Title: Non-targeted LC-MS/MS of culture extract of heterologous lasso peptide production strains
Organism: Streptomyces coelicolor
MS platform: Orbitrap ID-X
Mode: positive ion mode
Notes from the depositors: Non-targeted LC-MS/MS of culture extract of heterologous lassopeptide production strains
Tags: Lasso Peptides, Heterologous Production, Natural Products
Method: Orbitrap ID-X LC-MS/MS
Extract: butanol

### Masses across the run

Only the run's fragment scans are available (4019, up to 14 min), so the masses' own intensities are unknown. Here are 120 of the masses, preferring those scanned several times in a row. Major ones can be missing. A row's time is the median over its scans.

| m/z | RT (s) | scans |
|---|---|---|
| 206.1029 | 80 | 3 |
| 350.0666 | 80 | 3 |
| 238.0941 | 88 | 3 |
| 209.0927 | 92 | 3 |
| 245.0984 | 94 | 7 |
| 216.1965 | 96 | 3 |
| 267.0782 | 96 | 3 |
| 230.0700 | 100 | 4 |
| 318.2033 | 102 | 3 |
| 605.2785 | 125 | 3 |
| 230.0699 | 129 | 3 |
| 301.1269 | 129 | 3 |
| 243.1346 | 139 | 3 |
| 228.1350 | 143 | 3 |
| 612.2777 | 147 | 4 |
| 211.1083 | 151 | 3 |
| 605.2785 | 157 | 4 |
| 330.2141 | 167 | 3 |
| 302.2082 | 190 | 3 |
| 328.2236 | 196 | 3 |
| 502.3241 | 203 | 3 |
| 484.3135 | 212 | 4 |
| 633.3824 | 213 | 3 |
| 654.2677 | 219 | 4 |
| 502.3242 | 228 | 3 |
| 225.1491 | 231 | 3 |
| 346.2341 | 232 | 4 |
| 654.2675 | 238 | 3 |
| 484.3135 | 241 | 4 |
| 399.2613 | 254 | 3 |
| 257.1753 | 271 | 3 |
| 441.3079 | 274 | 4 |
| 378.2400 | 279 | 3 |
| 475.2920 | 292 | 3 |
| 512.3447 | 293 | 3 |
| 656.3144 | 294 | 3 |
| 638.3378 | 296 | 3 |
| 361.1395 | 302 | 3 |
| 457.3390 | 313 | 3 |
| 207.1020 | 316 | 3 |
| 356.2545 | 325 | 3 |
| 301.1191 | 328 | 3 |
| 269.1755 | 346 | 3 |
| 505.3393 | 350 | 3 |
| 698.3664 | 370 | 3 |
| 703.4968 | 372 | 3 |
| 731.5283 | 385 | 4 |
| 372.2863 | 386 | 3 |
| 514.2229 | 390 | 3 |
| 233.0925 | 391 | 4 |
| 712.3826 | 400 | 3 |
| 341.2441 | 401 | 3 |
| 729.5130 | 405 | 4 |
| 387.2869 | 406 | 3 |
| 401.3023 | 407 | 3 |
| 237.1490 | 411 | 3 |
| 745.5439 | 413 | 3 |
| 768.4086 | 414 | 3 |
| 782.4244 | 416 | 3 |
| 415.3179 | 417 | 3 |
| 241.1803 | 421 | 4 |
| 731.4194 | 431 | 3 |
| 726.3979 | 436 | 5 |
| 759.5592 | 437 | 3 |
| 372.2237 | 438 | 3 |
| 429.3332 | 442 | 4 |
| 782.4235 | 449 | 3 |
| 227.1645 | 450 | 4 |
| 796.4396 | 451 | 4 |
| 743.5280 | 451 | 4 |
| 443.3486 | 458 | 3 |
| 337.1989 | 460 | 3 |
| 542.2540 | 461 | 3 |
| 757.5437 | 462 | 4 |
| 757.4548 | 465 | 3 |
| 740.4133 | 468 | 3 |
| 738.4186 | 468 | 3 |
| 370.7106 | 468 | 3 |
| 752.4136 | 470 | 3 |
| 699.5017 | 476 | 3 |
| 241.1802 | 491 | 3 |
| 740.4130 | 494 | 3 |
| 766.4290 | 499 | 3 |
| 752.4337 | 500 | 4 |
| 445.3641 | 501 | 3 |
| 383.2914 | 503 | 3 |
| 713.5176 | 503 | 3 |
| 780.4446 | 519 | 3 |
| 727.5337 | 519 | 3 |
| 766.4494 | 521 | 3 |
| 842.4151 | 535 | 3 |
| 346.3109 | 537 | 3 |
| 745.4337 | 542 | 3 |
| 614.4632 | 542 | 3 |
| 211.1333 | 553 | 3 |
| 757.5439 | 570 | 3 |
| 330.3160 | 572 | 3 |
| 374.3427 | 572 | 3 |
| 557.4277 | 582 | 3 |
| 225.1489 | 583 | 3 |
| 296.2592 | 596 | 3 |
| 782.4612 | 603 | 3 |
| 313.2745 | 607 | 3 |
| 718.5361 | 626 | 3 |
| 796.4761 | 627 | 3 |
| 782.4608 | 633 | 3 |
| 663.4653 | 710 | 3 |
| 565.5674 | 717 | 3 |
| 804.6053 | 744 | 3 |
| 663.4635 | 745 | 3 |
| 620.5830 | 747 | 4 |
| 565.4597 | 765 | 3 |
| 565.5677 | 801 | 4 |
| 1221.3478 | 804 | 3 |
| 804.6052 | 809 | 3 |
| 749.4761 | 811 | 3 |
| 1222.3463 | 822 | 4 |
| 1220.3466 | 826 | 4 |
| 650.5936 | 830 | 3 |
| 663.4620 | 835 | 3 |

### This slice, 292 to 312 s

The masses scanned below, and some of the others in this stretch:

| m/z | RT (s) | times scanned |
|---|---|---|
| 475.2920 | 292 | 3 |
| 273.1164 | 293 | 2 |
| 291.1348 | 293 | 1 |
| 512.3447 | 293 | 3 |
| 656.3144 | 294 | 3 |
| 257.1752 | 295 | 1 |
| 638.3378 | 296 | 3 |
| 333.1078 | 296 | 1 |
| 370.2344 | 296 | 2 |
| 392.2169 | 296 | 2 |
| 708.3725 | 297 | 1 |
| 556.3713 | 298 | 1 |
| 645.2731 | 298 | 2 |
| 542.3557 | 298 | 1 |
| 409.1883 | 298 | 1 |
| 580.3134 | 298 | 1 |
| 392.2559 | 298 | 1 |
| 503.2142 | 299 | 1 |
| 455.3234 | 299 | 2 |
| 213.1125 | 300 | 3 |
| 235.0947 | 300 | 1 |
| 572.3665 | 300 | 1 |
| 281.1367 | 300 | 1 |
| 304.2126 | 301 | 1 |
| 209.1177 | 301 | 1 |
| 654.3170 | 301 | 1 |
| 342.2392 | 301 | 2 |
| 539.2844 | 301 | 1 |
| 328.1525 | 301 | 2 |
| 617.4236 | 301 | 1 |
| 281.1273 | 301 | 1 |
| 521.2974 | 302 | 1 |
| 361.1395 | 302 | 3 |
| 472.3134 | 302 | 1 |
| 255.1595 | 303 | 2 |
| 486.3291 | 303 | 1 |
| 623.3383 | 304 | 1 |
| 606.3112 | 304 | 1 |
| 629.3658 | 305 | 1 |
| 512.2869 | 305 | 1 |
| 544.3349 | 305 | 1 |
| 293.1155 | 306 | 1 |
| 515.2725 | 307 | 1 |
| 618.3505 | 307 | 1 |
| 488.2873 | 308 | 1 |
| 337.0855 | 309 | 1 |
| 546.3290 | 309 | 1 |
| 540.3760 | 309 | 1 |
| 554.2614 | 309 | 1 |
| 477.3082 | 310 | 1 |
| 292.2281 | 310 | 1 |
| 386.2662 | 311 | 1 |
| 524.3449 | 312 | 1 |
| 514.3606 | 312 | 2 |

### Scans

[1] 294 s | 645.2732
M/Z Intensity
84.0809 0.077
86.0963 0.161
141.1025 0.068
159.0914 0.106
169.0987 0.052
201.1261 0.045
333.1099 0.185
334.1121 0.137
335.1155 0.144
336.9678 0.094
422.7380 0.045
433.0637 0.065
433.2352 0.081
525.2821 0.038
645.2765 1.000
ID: By mass alone: 159.0914 C10H11N2+, 141.1025 C7H13N2O+, 86.0963 C5H12N+, 84.0809 C5H10N+. No confident formula. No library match.

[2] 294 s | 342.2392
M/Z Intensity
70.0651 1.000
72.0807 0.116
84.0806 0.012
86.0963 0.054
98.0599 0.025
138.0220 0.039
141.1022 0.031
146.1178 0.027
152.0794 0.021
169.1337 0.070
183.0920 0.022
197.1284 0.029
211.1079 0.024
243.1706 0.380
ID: C17H32N3O4+; most likely C17H31N3O4 as [M+H]+. No structure assigned. (p = 0.98).
Fragment ions: m/z 70.0651 C4H8N+; m/z 72.0807 C4H10N+; m/z 86.0963 C5H12N+; m/z 169.1337 C9H17N2O+; m/z 243.1706 C12H23N2O3+ loss of C5H9NO

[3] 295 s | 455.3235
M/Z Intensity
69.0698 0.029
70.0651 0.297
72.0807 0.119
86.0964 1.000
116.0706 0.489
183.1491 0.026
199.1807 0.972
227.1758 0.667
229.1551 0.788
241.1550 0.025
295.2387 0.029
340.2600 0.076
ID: C23H43N4O5+; most likely C23H42N4O5 as [M+H]+. No structure assigned. (p = 1.00).
Fragment ions: m/z 70.0651 C4H8N+; m/z 72.0807 C4H10N+; m/z 86.0964 C5H12N+; m/z 116.0706 C5H10NO2+; m/z 199.1807 C11H23N2O+; m/z 227.1758 C12H23N2O2+; m/z 229.1551 C11H21N2O3+; m/z 340.2600 C18H34N3O3+

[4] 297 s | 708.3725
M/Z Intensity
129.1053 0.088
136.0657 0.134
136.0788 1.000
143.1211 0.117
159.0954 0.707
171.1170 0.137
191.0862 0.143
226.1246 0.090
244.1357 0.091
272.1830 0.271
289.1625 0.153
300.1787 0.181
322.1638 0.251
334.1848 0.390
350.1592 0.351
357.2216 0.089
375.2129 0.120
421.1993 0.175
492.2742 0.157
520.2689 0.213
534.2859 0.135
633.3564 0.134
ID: Ion formula probably C36H50N7O8+. (p = 0.63).
Fragment ions: m/z 171.1170 C13H15+; m/z 191.0862 C15H11+; m/z 272.1830 C10H22N7O2+; m/z 289.1625 C10H21N6O4+; m/z 300.1787 C11H22N7O3+; m/z 350.1592 C18H24NO6+; m/z 357.2216 C26H29O+; m/z 421.1993 C22H25N6O3+; m/z 492.2742 C30H38NO5+

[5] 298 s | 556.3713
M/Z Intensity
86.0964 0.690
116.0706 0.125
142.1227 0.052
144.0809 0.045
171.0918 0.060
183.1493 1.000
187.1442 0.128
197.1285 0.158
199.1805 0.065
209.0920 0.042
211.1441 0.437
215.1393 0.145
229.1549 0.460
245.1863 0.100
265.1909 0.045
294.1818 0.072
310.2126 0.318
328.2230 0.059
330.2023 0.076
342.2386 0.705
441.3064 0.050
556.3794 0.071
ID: C27H50N5O7+; most likely C27H49N5O7 as [M+H]+. No structure assigned. (p = 0.99).
Fragment ions: m/z 86.0964 C5H12N+; m/z 116.0706 C5H10NO2+; m/z 142.1227 C8H16NO+; m/z 144.0809 C10H10N+; m/z 171.0918 C11H11N2+; m/z 183.1493 C10H19N2O+; m/z 187.1442 C9H19N2O2+; m/z 197.1285 C10H17N2O2+; m/z 199.1805 C11H23N2O+; m/z 209.0920 C10H13N2O3+; m/z 211.1441 C11H19N2O2+; m/z 215.1393 C10H19N2O3+; m/z 229.1549 C11H21N2O3+; m/z 245.1863 C12H25N2O3+; m/z 265.1909 C15H25N2O2+; m/z 294.1818 C15H24N3O3+; m/z 310.2126 C16H28N3O3+; m/z 328.2230 C16H30N3O4+; m/z 330.2023 C15H28N3O5+; m/z 342.2386 C17H32N3O4+; m/z 441.3064 C22H41N4O5+

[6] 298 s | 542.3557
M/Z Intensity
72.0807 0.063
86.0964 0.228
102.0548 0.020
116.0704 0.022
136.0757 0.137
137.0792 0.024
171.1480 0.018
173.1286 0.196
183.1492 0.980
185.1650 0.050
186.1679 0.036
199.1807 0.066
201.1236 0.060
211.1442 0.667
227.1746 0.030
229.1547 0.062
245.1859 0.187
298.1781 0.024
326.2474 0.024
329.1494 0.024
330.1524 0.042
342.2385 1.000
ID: Ion formula probably C26H48N5O7+. (p = 0.82).
Fragment ions: m/z 72.0807 C4H10N+; m/z 86.0964 C5H12N+; m/z 136.0757 C8H10NO+; m/z 173.1286 C8H17N2O2+; m/z 183.1492 C10H19N2O+; m/z 185.1650 C10H21N2O+; m/z 199.1807 C11H23N2O+; m/z 201.1236 C9H17N2O3+; m/z 211.1442 C11H19N2O2+; m/z 229.1547 C11H21N2O3+; m/z 245.1859 C12H25N2O3+; m/z 342.2385 C17H32N3O4+

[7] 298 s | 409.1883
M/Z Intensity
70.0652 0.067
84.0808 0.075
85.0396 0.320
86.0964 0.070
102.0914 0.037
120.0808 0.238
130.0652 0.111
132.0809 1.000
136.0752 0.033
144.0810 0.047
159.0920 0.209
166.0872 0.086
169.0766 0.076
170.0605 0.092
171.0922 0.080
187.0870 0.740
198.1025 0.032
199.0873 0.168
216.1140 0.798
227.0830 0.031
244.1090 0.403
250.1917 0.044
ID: Composition C22H25N4O4+; not identified further. (p = 1.00). Class: Carboxylic acids and derivatives.
Fragment ions: m/z 70.0652 C4H8N+; m/z 84.0808 C5H10N+; m/z 85.0396 C3H5N2O+; m/z 86.0964 C5H12N+; m/z 120.0808 C8H10N+; m/z 130.0652 C9H8N+; m/z 132.0809 C9H10N+; m/z 144.0810 C10H10N+; m/z 159.0920 C10H11N2+; m/z 166.0872 C9H12NO2+; m/z 169.0766 C11H9N2+; m/z 170.0605 C11H8NO+; m/z 171.0922 C11H11N2+; m/z 187.0870 C11H11N2O+; m/z 199.0873 C12H11N2O+; m/z 216.1140 C12H14N3O+; m/z 244.1090 C13H14N3O2+

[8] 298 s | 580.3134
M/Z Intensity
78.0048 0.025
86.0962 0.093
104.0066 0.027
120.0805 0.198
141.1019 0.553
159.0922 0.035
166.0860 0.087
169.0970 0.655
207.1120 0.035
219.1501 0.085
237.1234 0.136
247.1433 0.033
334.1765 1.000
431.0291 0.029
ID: C31H42N5O6+; most likely C31H41N5O6 as [M+H]+. No structure assigned. (p = 0.79).
Fragment ions: m/z 86.0962 C5H12N+; m/z 120.0805 C8H10N+; m/z 141.1019 C7H13N2O+; m/z 166.0860 C9H12NO2+; m/z 169.0970 C8H13N2O2+; m/z 219.1501 C13H19N2O+; m/z 237.1234 C12H17N2O3+; m/z 334.1765 C17H24N3O4+
Ranked candidates for C31H41N5O6 [M+H]+: CC(NC(=O)C1CCCN1C(=O)C(NC(=O)C(N)Cc1ccccc1)C(C)C)C(=O)NC(Cc1ccccc1)C(=O)O (in silico): 20%; other: 80%

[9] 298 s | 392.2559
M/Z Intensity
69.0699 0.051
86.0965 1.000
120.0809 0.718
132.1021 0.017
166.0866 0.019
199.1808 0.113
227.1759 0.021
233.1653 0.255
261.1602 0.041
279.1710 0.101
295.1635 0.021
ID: [M+H]+ of C21H33N3O4; a weak lead is Leu-Leu-Phe, CC(C)CC(N)C(=O)NC(CC(C)C)C(=O)NC(Cc1ccccc1)C(=O)O or something close to it. (p = 0.52).
Fragment ions: m/z 69.0699 C5H9+; m/z 86.0965 C5H12N+; m/z 120.0809 C8H10N+; m/z 199.1808 C11H23N2O+; m/z 233.1653 C14H21N2O+; m/z 261.1602 C15H21N2O2+; m/z 279.1710 C15H23N2O3+
Ranked candidates for C21H33N3O4 [M+H]+: Leu-Leu-Phe, CC(C)CC(N)C(=O)NC(CC(C)C)C(=O)NC(Cc1ccccc1)C(=O)O: 21%; Ile-Leu-Phe, CCC(C)C(N)C(=O)NC(CC(C)C)C(=O)NC(Cc1ccccc1)C(=O)O: 5%; Leu-Ile-Phe, CCC(C)C(NC(=O)C(N)CC(C)C)C(=O)NC(Cc1ccccc1)C(=O)O: 5%; Ile-Ile-Phe, CCC(C)C(N)C(=O)NC(C(=O)NC(Cc1ccccc1)C(=O)O)C(C)CC: 4%; other: 65%

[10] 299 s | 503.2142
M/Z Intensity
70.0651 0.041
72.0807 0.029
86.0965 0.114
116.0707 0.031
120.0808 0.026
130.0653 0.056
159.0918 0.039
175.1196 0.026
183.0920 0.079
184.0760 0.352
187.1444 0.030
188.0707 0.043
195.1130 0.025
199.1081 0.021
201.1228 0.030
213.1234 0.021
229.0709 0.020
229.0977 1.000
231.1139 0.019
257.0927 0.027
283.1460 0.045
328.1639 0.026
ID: By mass alone: 130.0653 C9H8N+, 86.0965 C5H12N+. Tentative formulas, best first: C24H31N4O8+ 0.16. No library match.

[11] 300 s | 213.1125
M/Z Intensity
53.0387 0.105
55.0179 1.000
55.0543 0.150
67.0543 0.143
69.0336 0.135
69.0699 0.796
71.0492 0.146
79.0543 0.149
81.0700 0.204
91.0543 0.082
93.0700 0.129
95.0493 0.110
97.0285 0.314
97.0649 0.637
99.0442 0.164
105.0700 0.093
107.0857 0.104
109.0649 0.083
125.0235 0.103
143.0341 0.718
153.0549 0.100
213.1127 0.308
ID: Composition C11H17O4+; not identified further. (p = 1.00).
Fragment ions: m/z 53.0387 C4H5+; m/z 55.0179 C3H3O+; m/z 55.0543 C4H7+; m/z 67.0543 C5H7+; m/z 69.0336 C4H5O+; m/z 69.0699 C5H9+; m/z 71.0492 C4H7O+; m/z 79.0543 C6H7+; m/z 81.0700 C6H9+; m/z 91.0543 C7H7+; m/z 93.0700 C7H9+; m/z 95.0493 C6H7O+; m/z 97.0285 C5H5O2+; m/z 97.0649 C6H9O+; m/z 99.0442 C5H7O2+; m/z 105.0700 C8H9+; m/z 107.0857 C8H11+; m/z 109.0649 C7H9O+; m/z 125.0235 C6H5O3+ loss of C5H12O; m/z 143.0341 C6H7O4+ loss of C5H10; m/z 153.0549 C8H9O3+ loss of C3H8O; m/z 213.1127 C11H17O4+ (precursor)

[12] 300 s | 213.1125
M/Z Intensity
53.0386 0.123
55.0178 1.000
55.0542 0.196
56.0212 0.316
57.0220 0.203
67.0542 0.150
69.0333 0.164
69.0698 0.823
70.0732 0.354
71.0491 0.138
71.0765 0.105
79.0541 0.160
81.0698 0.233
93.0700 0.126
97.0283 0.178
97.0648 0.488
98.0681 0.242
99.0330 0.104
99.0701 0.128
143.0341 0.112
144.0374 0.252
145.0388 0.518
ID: C11H17O4+; most likely C11H16O4 as [M+H]+. No structure assigned. (p = 0.96).
Fragment ions: m/z 53.0386 C4H5+; m/z 55.0178 C3H3O+; m/z 55.0542 C4H7+; m/z 67.0542 C5H7+; m/z 69.0333 C4H5O+; m/z 69.0698 C5H9+; m/z 71.0491 C4H7O+; m/z 79.0541 C6H7+; m/z 81.0698 C6H9+; m/z 93.0700 C7H9+; m/z 97.0283 C5H5O2+; m/z 97.0648 C6H9O+; m/z 143.0341 C6H7O4+ loss of C5H10

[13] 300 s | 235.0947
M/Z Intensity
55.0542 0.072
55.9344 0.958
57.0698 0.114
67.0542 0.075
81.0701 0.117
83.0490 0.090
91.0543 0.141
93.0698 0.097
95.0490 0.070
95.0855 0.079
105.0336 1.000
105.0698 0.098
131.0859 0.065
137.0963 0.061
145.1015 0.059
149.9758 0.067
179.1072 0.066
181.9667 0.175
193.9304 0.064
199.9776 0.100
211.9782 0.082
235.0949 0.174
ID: Composition C11H16NaO4+; not identified further. Another ion of the same compound would help confirm this. (p = 0.98).
Fragment ions: m/z 55.0542 C4H7+; m/z 57.0698 C4H9+; m/z 67.0542 C5H7+; m/z 81.0701 C6H9+; m/z 83.0490 C5H7O+; m/z 91.0543 C7H7+; m/z 93.0698 C7H9+; m/z 95.0490 C6H7O+; m/z 95.0855 C7H11+; m/z 105.0336 C7H5O+; m/z 105.0698 C8H9+; m/z 131.0859 C10H11+; m/z 137.0963 C9H13O+ loss of C2H3NaO3; m/z 235.0949 C11H16NaO4+ (precursor)

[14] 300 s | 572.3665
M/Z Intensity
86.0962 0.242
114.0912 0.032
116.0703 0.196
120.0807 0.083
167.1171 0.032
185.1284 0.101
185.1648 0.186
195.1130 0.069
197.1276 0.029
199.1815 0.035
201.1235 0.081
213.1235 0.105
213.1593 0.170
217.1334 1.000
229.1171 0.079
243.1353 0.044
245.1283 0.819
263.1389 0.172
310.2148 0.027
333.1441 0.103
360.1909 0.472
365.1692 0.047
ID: Ion formula probably C27H50N5O8+. This spectrum alone may not be enough to confirm it. (p = 0.61).
Fragment ions: m/z 86.0962 C5H12N+; m/z 116.0703 C5H10NO2+; m/z 120.0807 C8H10N+; m/z 185.1284 C9H17N2O2+; m/z 185.1648 C10H21N2O+; m/z 195.1130 C10H15N2O2+; m/z 201.1235 C9H17N2O3+; m/z 213.1235 C10H17N2O3+; m/z 213.1593 C11H21N2O2+; m/z 217.1334 C13H17N2O+; m/z 245.1283 C14H17N2O2+; m/z 263.1389 C14H19N2O3+

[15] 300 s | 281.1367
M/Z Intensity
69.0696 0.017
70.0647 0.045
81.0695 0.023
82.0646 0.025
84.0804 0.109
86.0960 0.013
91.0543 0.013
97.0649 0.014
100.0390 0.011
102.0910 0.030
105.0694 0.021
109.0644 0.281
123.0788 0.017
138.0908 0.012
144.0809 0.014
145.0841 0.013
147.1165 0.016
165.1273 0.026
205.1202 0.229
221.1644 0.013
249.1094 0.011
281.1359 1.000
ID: Ion formula probably C11H17N6O3+. Another ion of the same compound would help confirm this. (p = 0.66).
Fragment ions: m/z 69.0696 C5H9+; m/z 70.0647 C4H8N+; m/z 81.0695 C6H9+; m/z 82.0646 C5H8N+; m/z 84.0804 C5H10N+; m/z 86.0960 C5H12N+; m/z 91.0543 C7H7+; m/z 97.0649 C6H9O+; m/z 102.0910 C5H12NO+; m/z 109.0644 C7H9O+; m/z 138.0908 C8H12NO+; m/z 205.1202 C9H13N6+ loss of C2H4O3; m/z 281.1359 C11H17N6O3+ (precursor)

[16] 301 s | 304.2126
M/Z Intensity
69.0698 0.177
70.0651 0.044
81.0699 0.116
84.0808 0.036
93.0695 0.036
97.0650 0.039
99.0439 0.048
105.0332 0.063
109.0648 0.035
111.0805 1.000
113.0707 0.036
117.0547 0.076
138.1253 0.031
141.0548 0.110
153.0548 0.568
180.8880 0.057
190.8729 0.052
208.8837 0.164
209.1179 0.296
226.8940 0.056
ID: Ion formula probably C15H30NO5+. (p = 0.51).
Fragment ions: m/z 69.0698 C5H9+; m/z 70.0651 C4H8N+; m/z 81.0699 C6H9+; m/z 99.0439 C5H7O2+; m/z 105.0332 C7H5O+; m/z 111.0805 C7H11O+; m/z 117.0547 C5H9O3+; m/z 141.0548 C7H9O3+; m/z 153.0548 C8H9O3+; m/z 209.1179 C12H17O3+

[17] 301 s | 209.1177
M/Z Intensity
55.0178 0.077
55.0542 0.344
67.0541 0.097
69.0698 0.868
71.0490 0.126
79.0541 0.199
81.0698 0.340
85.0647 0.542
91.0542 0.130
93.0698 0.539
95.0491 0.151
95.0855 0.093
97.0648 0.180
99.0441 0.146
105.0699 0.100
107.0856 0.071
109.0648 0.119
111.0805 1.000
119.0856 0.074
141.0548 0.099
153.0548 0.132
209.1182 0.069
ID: Composition C12H17O3+; not identified further. (p = 0.99).
Fragment ions: m/z 55.0178 C3H3O+; m/z 55.0542 C4H7+; m/z 67.0541 C5H7+; m/z 69.0698 C5H9+; m/z 71.0490 C4H7O+; m/z 79.0541 C6H7+; m/z 81.0698 C6H9+; m/z 85.0647 C5H9O+; m/z 91.0542 C7H7+; m/z 93.0698 C7H9+; m/z 95.0491 C6H7O+; m/z 95.0855 C7H11+; m/z 97.0648 C6H9O+; m/z 99.0441 C5H7O2+; m/z 105.0699 C8H9+; m/z 107.0856 C8H11+; m/z 109.0648 C7H9O+; m/z 111.0805 C7H11O+ loss of C5H6O2; m/z 119.0856 C9H11+ loss of C3H6O3; m/z 141.0548 C7H9O3+ loss of C5H8; m/z 153.0548 C8H9O3+ loss of C4H8; m/z 209.1182 C12H17O3+ (precursor)

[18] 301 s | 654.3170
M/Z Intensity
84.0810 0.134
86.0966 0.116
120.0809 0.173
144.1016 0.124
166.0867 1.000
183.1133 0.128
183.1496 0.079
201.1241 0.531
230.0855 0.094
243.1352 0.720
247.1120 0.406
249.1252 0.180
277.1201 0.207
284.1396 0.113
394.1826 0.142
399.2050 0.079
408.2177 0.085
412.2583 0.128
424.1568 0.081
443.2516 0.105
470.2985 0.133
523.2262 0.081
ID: By mass alone: 166.0867 C9H12NO2+, 120.0809 C8H10N+, 86.0966 C5H12N+, 84.0810 C5H10N+. No confident formula. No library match.

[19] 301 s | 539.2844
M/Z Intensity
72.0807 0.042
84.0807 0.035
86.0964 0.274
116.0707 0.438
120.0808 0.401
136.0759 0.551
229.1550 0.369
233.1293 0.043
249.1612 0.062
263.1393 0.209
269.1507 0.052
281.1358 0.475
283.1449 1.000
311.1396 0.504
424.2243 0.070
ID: Ion formula probably C24H44KN4O7+. Another ion of the same compound would help confirm this. (p = 0.72).
Fragment ions: m/z 72.0807 C4H10N+; m/z 86.0964 C5H12N+; m/z 116.0707 C5H10NO2+; m/z 120.0808 C8H10N+; m/z 136.0759 C8H10NO+; m/z 229.1550 C11H21N2O3+; m/z 233.1293 C13H17N2O2+; m/z 249.1612 C14H26KO+; m/z 263.1393 C14H19N2O3+

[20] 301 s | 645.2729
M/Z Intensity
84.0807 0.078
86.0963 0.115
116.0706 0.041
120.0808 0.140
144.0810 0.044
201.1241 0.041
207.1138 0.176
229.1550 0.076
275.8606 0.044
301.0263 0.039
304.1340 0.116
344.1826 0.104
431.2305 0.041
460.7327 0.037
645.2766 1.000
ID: By mass alone: 144.0810 C10H10N+, 120.0808 C8H10N+, 116.0706 C5H10NO2+, 86.0963 C5H12N+, 84.0807 C5H10N+. No confident formula. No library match.

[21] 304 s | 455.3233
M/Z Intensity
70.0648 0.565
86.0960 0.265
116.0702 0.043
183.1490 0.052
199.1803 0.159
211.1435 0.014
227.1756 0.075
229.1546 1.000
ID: Composition C23H43N4O5+; not identified further. (p = 1.00).
Fragment ions: m/z 70.0648 C4H8N+; m/z 86.0960 C5H12N+; m/z 116.0702 C5H10NO2+; m/z 183.1490 C10H19N2O+; m/z 199.1803 C11H23N2O+; m/z 227.1756 C12H23N2O2+; m/z 229.1546 C11H21N2O3+

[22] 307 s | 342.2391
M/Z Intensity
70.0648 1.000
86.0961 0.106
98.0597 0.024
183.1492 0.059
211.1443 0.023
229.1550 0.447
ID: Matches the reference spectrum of diprotin A. Formula C17H31N3O4, ion [M+H]+, structure CCC(C)C(N)C(=O)N1CCCC1C(=O)NC(C(=O)O)C(C)CC. No standard was run, so an isomer is possible.
Fragment ions: m/z 70.0648 C4H8N+; m/z 86.0961 C5H12N+; m/z 98.0597 C5H8NO+; m/z 183.1492 C10H19N2O+; m/z 211.1443 C11H19N2O2+; m/z 229.1550 C11H21N2O3+

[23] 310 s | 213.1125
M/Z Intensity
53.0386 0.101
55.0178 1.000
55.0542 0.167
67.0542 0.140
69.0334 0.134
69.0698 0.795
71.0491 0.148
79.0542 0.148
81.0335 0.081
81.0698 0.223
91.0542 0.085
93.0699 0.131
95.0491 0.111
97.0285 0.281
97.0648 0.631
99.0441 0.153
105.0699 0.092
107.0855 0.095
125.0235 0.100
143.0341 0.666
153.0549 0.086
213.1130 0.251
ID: Composition C11H17O4+; not identified further. (p = 1.00).
Fragment ions: m/z 53.0386 C4H5+; m/z 55.0178 C3H3O+; m/z 55.0542 C4H7+; m/z 67.0542 C5H7+; m/z 69.0334 C4H5O+; m/z 69.0698 C5H9+; m/z 71.0491 C4H7O+; m/z 79.0542 C6H7+; m/z 81.0335 C5H5O+; m/z 81.0698 C6H9+; m/z 91.0542 C7H7+; m/z 93.0699 C7H9+; m/z 95.0491 C6H7O+; m/z 97.0285 C5H5O2+; m/z 97.0648 C6H9O+; m/z 99.0441 C5H7O2+; m/z 105.0699 C8H9+; m/z 107.0855 C8H11+; m/z 125.0235 C6H5O3+ loss of C5H12O; m/z 143.0341 C6H7O4+ loss of C5H10; m/z 153.0549 C8H9O3+ loss of C3H8O; m/z 213.1130 C11H17O4+ (precursor)

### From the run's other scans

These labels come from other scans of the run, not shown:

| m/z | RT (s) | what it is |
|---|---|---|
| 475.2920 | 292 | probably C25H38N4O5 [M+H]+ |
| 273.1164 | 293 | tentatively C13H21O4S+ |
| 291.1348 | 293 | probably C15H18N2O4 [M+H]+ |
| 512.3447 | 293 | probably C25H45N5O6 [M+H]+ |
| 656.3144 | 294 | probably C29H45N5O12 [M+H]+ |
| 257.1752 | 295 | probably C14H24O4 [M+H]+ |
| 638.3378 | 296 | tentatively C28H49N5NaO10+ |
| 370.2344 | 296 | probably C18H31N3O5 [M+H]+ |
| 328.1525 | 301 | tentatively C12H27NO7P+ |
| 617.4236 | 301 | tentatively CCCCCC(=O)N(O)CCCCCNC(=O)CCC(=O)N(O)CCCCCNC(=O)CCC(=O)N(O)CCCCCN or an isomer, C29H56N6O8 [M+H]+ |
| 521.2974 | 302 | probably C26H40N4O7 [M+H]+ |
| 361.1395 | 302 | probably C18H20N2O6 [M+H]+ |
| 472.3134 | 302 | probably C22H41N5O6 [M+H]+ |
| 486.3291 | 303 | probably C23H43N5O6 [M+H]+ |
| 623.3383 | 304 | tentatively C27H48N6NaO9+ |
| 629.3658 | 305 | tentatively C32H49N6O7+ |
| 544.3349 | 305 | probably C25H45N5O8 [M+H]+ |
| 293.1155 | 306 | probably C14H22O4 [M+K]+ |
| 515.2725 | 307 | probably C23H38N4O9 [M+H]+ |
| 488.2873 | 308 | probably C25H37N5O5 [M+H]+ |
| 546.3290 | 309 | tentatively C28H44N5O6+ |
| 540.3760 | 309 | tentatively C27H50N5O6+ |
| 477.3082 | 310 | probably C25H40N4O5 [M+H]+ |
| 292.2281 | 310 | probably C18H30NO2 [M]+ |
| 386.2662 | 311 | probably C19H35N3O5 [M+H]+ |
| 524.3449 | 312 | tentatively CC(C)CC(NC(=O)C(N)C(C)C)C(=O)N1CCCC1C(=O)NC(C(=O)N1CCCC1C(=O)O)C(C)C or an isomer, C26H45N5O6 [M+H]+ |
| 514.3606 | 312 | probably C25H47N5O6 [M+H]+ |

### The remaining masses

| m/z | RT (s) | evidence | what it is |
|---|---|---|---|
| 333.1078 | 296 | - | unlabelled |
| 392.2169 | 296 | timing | probably [M+Na]+ of the molecule that gives 370.2344 (C18H31N3O5) |
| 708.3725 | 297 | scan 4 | tentatively C36H50N7O8+ |
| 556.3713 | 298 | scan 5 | probably C27H49N5O7 [M+H]+ |
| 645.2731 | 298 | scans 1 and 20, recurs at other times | unlabelled (perhaps background, or a peak's tail) |
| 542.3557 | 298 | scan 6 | tentatively C26H48N5O7+ |
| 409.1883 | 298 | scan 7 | C22H25N4O4+ |
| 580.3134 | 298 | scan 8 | probably C31H41N5O6 [M+H]+ |
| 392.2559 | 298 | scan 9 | tentatively Leu-Leu-Phe or an isomer, C21H33N3O4 [M+H]+ |
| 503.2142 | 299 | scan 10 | unlabelled |
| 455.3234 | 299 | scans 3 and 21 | probably C23H42N4O5 [M+H]+ |
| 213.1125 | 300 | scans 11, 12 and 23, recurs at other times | probably C11H16O4 [M+H]+ (perhaps background, or a peak's tail) |
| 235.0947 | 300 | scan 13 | probably C11H16NaO4+ |
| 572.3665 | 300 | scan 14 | tentatively C27H50N5O8+ |
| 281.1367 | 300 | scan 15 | tentatively C11H17N6O3+ |
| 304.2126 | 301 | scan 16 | tentatively C15H30NO5+ |
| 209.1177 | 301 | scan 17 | C12H17O3+ |
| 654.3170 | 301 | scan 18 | unlabelled |
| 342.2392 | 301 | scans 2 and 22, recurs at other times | putatively diprotin A or an isomer, C17H31N3O4 [M+H]+ (perhaps background, or a peak's tail) |
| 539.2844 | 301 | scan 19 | tentatively C24H44KN4O7+ |
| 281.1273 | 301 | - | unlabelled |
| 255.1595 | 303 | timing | probably [M+H]+ of the molecule that gives 293.1155 (C14H22O4) |
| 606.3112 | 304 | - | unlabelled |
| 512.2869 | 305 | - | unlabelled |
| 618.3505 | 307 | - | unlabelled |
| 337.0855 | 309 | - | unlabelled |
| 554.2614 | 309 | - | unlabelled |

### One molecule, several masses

- At 296 s, 2 masses probably come from one molecule, C18H31N3O5: 370.2344 [M+H]+ and 392.2169 [M+Na]+.
- At 306 s, 2 masses probably come from one molecule, C14H22O4: 293.1155 [M+K]+ and 255.1595 [M+H]+.